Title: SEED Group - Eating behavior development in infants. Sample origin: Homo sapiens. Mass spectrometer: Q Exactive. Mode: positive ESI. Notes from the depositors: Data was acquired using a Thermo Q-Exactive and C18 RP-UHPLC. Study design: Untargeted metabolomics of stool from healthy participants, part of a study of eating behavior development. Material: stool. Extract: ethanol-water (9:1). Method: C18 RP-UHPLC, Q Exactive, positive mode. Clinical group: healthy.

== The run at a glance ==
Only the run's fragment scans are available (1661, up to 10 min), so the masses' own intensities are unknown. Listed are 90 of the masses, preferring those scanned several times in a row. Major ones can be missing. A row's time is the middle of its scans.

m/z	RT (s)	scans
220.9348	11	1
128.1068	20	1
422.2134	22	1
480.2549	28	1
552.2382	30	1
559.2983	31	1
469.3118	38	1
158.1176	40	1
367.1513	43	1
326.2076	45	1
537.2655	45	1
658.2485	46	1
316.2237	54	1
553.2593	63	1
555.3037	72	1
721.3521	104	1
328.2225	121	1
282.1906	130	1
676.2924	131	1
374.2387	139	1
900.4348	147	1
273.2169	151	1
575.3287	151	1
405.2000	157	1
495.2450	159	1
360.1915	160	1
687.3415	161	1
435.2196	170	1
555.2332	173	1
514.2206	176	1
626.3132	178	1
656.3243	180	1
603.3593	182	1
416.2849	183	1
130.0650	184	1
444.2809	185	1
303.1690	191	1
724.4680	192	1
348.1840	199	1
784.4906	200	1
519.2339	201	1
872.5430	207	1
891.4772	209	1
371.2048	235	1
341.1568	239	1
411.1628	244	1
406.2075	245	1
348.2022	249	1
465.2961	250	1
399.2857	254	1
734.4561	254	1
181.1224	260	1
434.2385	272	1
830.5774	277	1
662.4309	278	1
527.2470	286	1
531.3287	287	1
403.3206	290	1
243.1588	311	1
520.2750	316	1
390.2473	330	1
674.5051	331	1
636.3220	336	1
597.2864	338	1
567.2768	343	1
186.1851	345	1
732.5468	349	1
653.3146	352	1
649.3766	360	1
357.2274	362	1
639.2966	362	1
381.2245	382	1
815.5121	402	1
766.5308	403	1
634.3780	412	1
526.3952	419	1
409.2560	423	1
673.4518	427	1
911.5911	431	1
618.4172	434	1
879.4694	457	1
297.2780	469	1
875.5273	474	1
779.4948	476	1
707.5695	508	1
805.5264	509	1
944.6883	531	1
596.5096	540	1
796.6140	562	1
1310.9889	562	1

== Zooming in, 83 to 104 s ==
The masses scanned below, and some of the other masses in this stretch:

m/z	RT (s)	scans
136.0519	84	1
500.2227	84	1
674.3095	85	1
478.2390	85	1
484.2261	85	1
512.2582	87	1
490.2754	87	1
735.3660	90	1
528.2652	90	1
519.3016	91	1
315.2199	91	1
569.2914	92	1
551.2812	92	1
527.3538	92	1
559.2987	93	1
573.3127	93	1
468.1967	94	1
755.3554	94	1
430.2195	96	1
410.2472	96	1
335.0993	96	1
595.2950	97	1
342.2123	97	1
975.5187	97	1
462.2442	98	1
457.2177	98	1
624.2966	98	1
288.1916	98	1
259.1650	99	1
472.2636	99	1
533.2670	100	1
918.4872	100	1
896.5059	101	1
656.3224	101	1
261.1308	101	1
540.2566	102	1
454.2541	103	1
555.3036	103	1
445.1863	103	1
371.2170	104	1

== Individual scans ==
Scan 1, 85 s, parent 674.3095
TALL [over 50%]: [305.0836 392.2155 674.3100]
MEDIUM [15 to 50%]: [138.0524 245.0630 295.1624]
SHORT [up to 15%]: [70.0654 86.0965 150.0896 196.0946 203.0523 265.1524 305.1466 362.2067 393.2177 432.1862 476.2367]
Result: Small ions: 86.0965 C5H12N+, 70.0654 C4H8N+.

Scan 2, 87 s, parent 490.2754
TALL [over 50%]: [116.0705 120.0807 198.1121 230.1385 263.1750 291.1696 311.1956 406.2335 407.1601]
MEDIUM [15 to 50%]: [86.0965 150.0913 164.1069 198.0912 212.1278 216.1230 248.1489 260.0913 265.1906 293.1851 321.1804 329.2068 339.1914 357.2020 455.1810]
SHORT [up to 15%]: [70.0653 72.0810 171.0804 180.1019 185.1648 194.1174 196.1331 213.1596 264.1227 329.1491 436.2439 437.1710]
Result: Likely formula C22H39N3O9 ([M+H]+, ion C22H40N3O9+). Likely class: Carboxylic acids and derivatives.
Peak assignments:
436.2439 = C22H34N3O6+
406.2335 = C21H32N3O5+
357.2020 = C17H29N2O6+
339.1914 = C17H27N2O5+
329.2068 = C16H29N2O5+
311.1956 = C16H27N2O4+
293.1851 = C16H25N2O3+
265.1906 = C15H25N2O2+
264.1227 = C14H18NO4+
263.1750 = C15H23N2O2+
260.0913 = C14H14NO4+
248.1489 = C11H22NO5+
230.1385 = C11H20NO4+
216.1230 = C10H18NO4+
213.1596 = C11H21N2O2+
212.1278 = C11H18NO3+
198.1121 = C10H16NO3+
198.0912 = C13H12NO+
196.1331 = C11H18NO2+
194.1174 = C11H16NO2+
185.1648 = C10H21N2O+
180.1019 = C10H14NO2+
171.0804 = C12H11O+
164.1069 = C10H14NO+
150.0913 = C9H12NO+
120.0807 = C8H10N+
116.0705 = C5H10NO2+
86.0965 = C5H12N+
72.0810 = C4H10N+
70.0653 = C4H8N+

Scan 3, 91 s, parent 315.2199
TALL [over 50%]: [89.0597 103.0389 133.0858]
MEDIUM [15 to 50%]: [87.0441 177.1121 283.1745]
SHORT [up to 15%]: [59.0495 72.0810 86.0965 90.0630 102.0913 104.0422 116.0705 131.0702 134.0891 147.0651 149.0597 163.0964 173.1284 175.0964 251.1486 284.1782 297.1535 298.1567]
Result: Small ions: 103.0389 C4H7O3+, 89.0597 C4H9O2+, 87.0441 C4H7O2+, 86.0965 C5H12N+.

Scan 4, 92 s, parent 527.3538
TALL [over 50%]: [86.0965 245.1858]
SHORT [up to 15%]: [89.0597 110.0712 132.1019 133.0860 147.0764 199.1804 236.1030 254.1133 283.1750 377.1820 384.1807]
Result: Small ions: 147.0764 C5H11N2O3+, 89.0597 C4H9O2+, 86.0965 C5H12N+.

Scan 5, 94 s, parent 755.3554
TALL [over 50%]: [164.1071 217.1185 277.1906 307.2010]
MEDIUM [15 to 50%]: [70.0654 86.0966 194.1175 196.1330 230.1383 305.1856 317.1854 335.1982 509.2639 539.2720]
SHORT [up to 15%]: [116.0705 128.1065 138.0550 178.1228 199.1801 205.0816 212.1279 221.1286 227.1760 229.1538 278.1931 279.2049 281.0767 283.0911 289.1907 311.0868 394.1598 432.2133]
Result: Candidate ion formulas, none certain: C31H55N4O17+, score 0.63. Top candidate: [M+H]+ of C31H54N4O17. Under C31H55N4O17+: fragments: 539.2720 C24H43O13+, 509.2639 C17H41N4O13+, 335.1982 C18H27N2O4+, 317.1854 C18H25N2O3+, 307.2010 C17H27N2O3+, 305.1856 C17H25N2O3+, 289.1907 C17H25N2O2+, 283.0911 C12H15N2O6+, 281.0767 C12H13N2O6+, 277.1906 C16H25N2O2+, 230.1383 C11H20NO4+, 229.1538 C11H21N2O3+, 227.1760 C12H23N2O2+, 221.1286 C12H17N2O2+, 217.1185 C9H17N2O4+, 212.1279 C11H18NO3+, 205.0816 C7H13N2O5+, 199.1801 C11H23N2O+, 196.1330 C11H18NO2+, 194.1175 C11H16NO2+, 178.1228 C11H16NO+, 164.1071 C10H14NO+, 138.0550 C7H8NO2+, 128.1065 C7H14NO+, 116.0705 C5H10NO2+, 86.0966 C5H12N+, 70.0654 C4H8N+.

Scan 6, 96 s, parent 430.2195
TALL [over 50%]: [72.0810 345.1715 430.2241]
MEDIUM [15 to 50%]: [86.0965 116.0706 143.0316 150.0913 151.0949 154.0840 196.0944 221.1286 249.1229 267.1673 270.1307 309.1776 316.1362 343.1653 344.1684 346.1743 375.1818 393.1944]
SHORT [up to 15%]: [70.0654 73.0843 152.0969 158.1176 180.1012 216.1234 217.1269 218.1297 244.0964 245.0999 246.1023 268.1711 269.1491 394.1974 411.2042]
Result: Small ions: 116.0706 C5H10NO2+, 86.0965 C5H12N+, 72.0810 C4H10N+, 70.0654 C4H8N+.

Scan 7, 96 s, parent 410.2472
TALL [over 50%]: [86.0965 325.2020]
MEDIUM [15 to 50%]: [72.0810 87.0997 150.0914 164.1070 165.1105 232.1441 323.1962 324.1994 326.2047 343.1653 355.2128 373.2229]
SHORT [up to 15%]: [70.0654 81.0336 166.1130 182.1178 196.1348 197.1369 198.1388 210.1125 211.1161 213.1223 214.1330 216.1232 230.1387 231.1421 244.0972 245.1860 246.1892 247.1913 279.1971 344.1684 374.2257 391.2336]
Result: Small ions: 86.0965 C5H12N+, 81.0336 C5H5O+, 72.0810 C4H10N+, 70.0654 C4H8N+.

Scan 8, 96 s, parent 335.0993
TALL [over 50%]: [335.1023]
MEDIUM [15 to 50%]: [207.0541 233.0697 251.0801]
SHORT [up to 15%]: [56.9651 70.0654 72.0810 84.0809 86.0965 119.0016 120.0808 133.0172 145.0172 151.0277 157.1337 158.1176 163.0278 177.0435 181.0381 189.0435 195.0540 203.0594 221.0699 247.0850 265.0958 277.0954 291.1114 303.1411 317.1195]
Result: Reads as metal adduct ion.

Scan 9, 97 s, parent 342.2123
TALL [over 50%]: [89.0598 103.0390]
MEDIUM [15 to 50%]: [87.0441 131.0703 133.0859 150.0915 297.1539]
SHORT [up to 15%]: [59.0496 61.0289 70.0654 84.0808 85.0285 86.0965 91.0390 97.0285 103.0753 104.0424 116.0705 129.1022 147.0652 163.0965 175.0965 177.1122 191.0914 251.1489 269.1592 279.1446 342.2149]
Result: [M+NH4]+ of C14H28O8; a weak lead is CCOC(=O)COCCOCCOCCOCCOCCO or something close to it.
Peak assignments:
342.2149 = C14H32NO8+ (precursor)
297.1539 = C12H25O8+
279.1446 = C12H23O7+
269.1592 = C11H25O7+
251.1489 = C11H23O6+
177.1122 = C8H17O4+
175.0965 = C8H15O4+
163.0965 = C7H15O4+
150.0915 = C9H12NO+
147.0652 = C6H11O4+
131.0703 = C6H11O3+
103.0753 = C5H11O2+
103.0390 = C4H7O3+
97.0285 = C5H5O2+
91.0390 = C3H7O3+
89.0598 = C4H9O2+
87.0441 = C4H7O2+
85.0285 = C4H5O2+
61.0289 = C2H5O2+
59.0496 = C3H7O+
Structure candidates for C14H28O8 [M+NH4]+, most likely first:
CCOC(=O)COCCOCCOCCOCCOCCO, p=42%
not listed, p=58%

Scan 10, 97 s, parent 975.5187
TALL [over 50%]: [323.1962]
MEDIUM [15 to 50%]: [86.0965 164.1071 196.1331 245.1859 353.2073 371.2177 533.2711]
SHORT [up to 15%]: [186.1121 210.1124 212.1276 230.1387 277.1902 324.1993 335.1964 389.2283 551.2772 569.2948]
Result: Ion formula probably C44H75N6O18+. Another ion of the same compound would help confirm this.
Peak assignments:
551.2772 = C19H43N4O14+
277.1902 = C16H25N2O2+
245.1859 = C12H25N2O3+
230.1387 = C11H20NO4+
212.1276 = C11H18NO3+
210.1124 = C11H16NO3+
196.1331 = C11H18NO2+
186.1121 = C9H16NO3+
164.1071 = C10H14NO+
86.0965 = C5H12N+

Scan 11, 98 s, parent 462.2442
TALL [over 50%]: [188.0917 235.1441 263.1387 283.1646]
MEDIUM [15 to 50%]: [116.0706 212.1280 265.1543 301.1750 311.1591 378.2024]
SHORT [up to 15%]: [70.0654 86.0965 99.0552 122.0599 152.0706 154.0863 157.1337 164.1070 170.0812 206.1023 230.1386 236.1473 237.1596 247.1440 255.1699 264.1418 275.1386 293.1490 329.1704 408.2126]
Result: Likely formula C20H35N3O9 ([M+H]+, ion C20H36N3O9+).
Peak assignments:
408.2126 = C20H30N3O6+
378.2024 = C19H28N3O5+
329.1704 = C15H25N2O6+
311.1591 = C15H23N2O5+
301.1750 = C14H25N2O5+
283.1646 = C14H23N2O4+
265.1543 = C14H21N2O3+
255.1699 = C13H23N2O3+
247.1440 = C14H19N2O2+
237.1596 = C13H21N2O2+
235.1441 = C13H19N2O2+
230.1386 = C11H20NO4+
212.1280 = C11H18NO3+
206.1023 = C8H16NO5+
188.0917 = C8H14NO4+
170.0812 = C8H12NO3+
164.1070 = C10H14NO+
157.1337 = C8H17N2O+
154.0863 = C8H12NO2+
152.0706 = C8H10NO2+
122.0599 = C7H8NO+
116.0706 = C5H10NO2+
99.0552 = C4H7N2O+
86.0965 = C5H12N+
70.0654 = C4H8N+
Structure candidates for C20H35N3O9 [M+H]+, most likely first:
CC(C)CC(NC(=O)C(C)NCC(=O)C(O)C(O)C(O)CO)C(=O)N1CCCC1C(=O)O (in silico), p=7%
CCC(C)C(NC(=O)C(C)NCC(=O)C(O)C(O)C(O)CO)C(=O)N1CCCC1C(=O)O (in silico), p=5%
not listed, p=88%

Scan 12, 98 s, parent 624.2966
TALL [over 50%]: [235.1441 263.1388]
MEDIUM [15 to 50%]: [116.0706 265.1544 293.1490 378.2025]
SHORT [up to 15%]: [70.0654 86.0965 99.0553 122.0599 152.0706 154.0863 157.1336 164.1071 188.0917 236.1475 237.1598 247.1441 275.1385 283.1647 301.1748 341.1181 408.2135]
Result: Small ions: 116.0706 C5H10NO2+, 99.0553 C4H7N2O+, 86.0965 C5H12N+, 70.0654 C4H8N+.

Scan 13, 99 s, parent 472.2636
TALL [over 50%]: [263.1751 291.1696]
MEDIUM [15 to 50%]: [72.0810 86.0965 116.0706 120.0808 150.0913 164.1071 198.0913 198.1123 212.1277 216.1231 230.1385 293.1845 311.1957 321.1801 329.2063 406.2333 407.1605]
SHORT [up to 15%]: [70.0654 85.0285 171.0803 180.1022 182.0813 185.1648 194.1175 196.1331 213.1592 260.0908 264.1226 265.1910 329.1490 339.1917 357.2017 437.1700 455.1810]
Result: Small ions: 120.0808 C8H10N+, 116.0706 C5H10NO2+, 86.0965 C5H12N+, 85.0285 C4H5O2+, 72.0810 C4H10N+, 70.0654 C4H8N+.

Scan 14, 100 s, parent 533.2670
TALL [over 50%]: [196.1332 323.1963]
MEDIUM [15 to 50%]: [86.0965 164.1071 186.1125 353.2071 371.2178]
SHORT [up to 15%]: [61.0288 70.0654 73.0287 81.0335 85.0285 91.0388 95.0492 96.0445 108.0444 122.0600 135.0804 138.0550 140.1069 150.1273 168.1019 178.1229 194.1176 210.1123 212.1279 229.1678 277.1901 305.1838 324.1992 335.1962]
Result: Small ions: 150.1273 C10H16N+, 96.0445 C5H6NO+, 91.0388 C3H7O3+, 86.0965 C5H12N+, 81.0335 C5H5O+, 70.0654 C4H8N+, 61.0288 C2H5O2+. Candidate ion formulas, none certain: C28H41N2O6S+, score 0.22.

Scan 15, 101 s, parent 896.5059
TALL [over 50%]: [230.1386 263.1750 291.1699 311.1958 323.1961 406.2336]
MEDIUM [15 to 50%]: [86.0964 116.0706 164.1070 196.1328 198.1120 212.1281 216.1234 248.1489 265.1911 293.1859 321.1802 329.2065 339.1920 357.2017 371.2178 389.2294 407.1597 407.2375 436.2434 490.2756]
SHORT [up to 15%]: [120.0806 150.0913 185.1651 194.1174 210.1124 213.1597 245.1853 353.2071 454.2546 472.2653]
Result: Small ions: 120.0806 C8H10N+, 116.0706 C5H10NO2+, 86.0964 C5H12N+.

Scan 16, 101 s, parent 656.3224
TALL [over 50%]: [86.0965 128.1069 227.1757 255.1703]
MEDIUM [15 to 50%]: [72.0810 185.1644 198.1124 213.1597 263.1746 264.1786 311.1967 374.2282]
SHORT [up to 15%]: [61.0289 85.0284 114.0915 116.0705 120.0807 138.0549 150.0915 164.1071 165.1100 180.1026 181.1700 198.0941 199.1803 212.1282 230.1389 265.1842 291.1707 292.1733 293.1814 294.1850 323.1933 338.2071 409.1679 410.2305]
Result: Small ions: 150.0915 C9H12NO+, 120.0807 C8H10N+, 116.0705 C5H10NO2+, 114.0915 C6H12NO+, 86.0965 C5H12N+, 85.0284 C4H5O2+, 72.0810 C4H10N+.

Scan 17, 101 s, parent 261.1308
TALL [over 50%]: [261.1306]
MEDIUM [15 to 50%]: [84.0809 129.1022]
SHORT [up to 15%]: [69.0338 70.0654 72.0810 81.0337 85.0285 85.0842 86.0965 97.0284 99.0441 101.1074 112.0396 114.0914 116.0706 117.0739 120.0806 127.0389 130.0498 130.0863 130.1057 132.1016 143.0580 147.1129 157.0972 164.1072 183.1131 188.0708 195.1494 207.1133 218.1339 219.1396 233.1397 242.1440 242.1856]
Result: Small ions: 164.1072 C10H14NO+, 120.0806 C8H10N+, 116.0706 C5H10NO2+, 112.0396 C5H6NO2+, 101.1074 C5H13N2+, 86.0965 C5H12N+, 84.0809 C5H10N+, 81.0337 C5H5O+, 72.0810 C4H10N+, 70.0654 C4H8N+, 69.0338 C4H5O+.

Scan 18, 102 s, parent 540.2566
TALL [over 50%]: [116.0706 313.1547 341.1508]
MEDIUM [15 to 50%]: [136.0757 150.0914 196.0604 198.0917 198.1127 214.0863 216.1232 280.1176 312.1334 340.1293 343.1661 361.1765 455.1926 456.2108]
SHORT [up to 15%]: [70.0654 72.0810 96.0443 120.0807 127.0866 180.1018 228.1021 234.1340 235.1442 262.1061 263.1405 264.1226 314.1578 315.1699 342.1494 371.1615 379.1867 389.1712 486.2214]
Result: Likely formula C25H37N3O10 ([M+H]+, ion C25H38N3O10+). Likely class: Carboxylic acids and derivatives.
Peak assignments:
455.1926 = C22H31O10+
389.1712 = C20H25N2O6+
379.1867 = C19H27N2O6+
361.1765 = C19H25N2O5+
343.1661 = C19H23N2O4+
342.1494 = C11H24N3O9+
315.1699 = C18H23N2O3+
313.1547 = C18H21N2O3+
312.1334 = C14H20N2O6+•
280.1176 = C14H18NO5+
264.1226 = C14H18NO4+
263.1405 = C14H19N2O3+
262.1061 = C14H16NO4+
235.1442 = C13H19N2O2+
234.1340 = C10H20NO5+
228.1021 = C14H14NO2+
216.1232 = C10H18NO4+
214.0863 = C13H12NO2+
198.1127 = C10H16NO3+
198.0917 = C13H12NO+
196.0604 = C9H10NO4+
180.1018 = C10H14NO2+
150.0914 = C9H12NO+
136.0757 = C8H10NO+
127.0866 = C6H11N2O+
120.0807 = C8H10N+
116.0706 = C5H10NO2+
96.0443 = C5H6NO+
72.0810 = C4H10N+
70.0654 = C4H8N+
Structure candidates for C25H37N3O10 [M+H]+, most likely first:
CC(C)C(NCC(=O)C(O)C(O)C(O)CO)C(=O)NC(Cc1ccc(O)cc1)C(=O)N1CCCC1C(=O)O (in silico), p=11%
CC(C)C(NC(=O)C(Cc1ccc(O)cc1)NCC(=O)C(O)C(O)C(O)CO)C(=O)N1CCCC1C(=O)O (in silico), p=6%
not listed, p=83%

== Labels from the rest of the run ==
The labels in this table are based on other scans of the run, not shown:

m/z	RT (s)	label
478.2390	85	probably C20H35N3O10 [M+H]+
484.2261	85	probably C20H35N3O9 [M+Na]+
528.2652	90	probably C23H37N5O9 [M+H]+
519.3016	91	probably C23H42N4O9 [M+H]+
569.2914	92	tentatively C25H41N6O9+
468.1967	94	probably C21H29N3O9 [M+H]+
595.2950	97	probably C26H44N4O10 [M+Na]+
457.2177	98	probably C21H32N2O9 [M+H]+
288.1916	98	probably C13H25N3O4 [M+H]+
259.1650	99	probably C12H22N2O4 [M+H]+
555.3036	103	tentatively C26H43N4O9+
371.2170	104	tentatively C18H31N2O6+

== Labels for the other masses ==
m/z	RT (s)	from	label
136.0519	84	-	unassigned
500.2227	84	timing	probably [M+Na]+ of the molecule that gives 478.2390 (C20H35N3O10)
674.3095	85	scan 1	unassigned
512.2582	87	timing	probably [M+Na]+ of the molecule that gives 490.2754 (C22H39N3O9)
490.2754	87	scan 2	probably C22H39N3O9 [M+H]+
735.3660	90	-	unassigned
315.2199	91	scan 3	unassigned
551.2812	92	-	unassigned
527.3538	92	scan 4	unassigned
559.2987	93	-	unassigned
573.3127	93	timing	probably [M+H]+ of the molecule that gives 595.2950 (C26H44N4O10)
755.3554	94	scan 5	unassigned
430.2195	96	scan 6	unassigned
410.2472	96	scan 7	unassigned
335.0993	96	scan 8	probably a metal adduct ion
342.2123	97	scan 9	tentatively CCOC(=O)COCCOCCOCCOCCOCCO or an isomer, C14H28O8 [M+NH4]+, usually a lab contaminant
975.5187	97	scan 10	tentatively C44H75N6O18+
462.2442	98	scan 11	probably C20H35N3O9 [M+H]+
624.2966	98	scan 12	unassigned
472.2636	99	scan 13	unassigned
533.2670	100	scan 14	unassigned
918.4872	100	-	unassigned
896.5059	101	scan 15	unassigned
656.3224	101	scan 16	unassigned
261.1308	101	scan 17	unassigned
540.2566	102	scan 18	probably C25H37N3O10 [M+H]+
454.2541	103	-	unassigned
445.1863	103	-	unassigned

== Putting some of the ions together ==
- At 85 s, 2 masses probably come from one molecule, C20H35N3O10: 478.2390 [M+H]+ and 500.2227 [M+Na]+.
- At 87 s, 2 masses probably come from one molecule, C22H39N3O9: 490.2754 [M+H]+ and 512.2582 [M+Na]+.
- At 97 s, 2 masses probably come from one molecule, C26H44N4O10: 595.2950 [M+Na]+ and 573.3127 [M+H]+.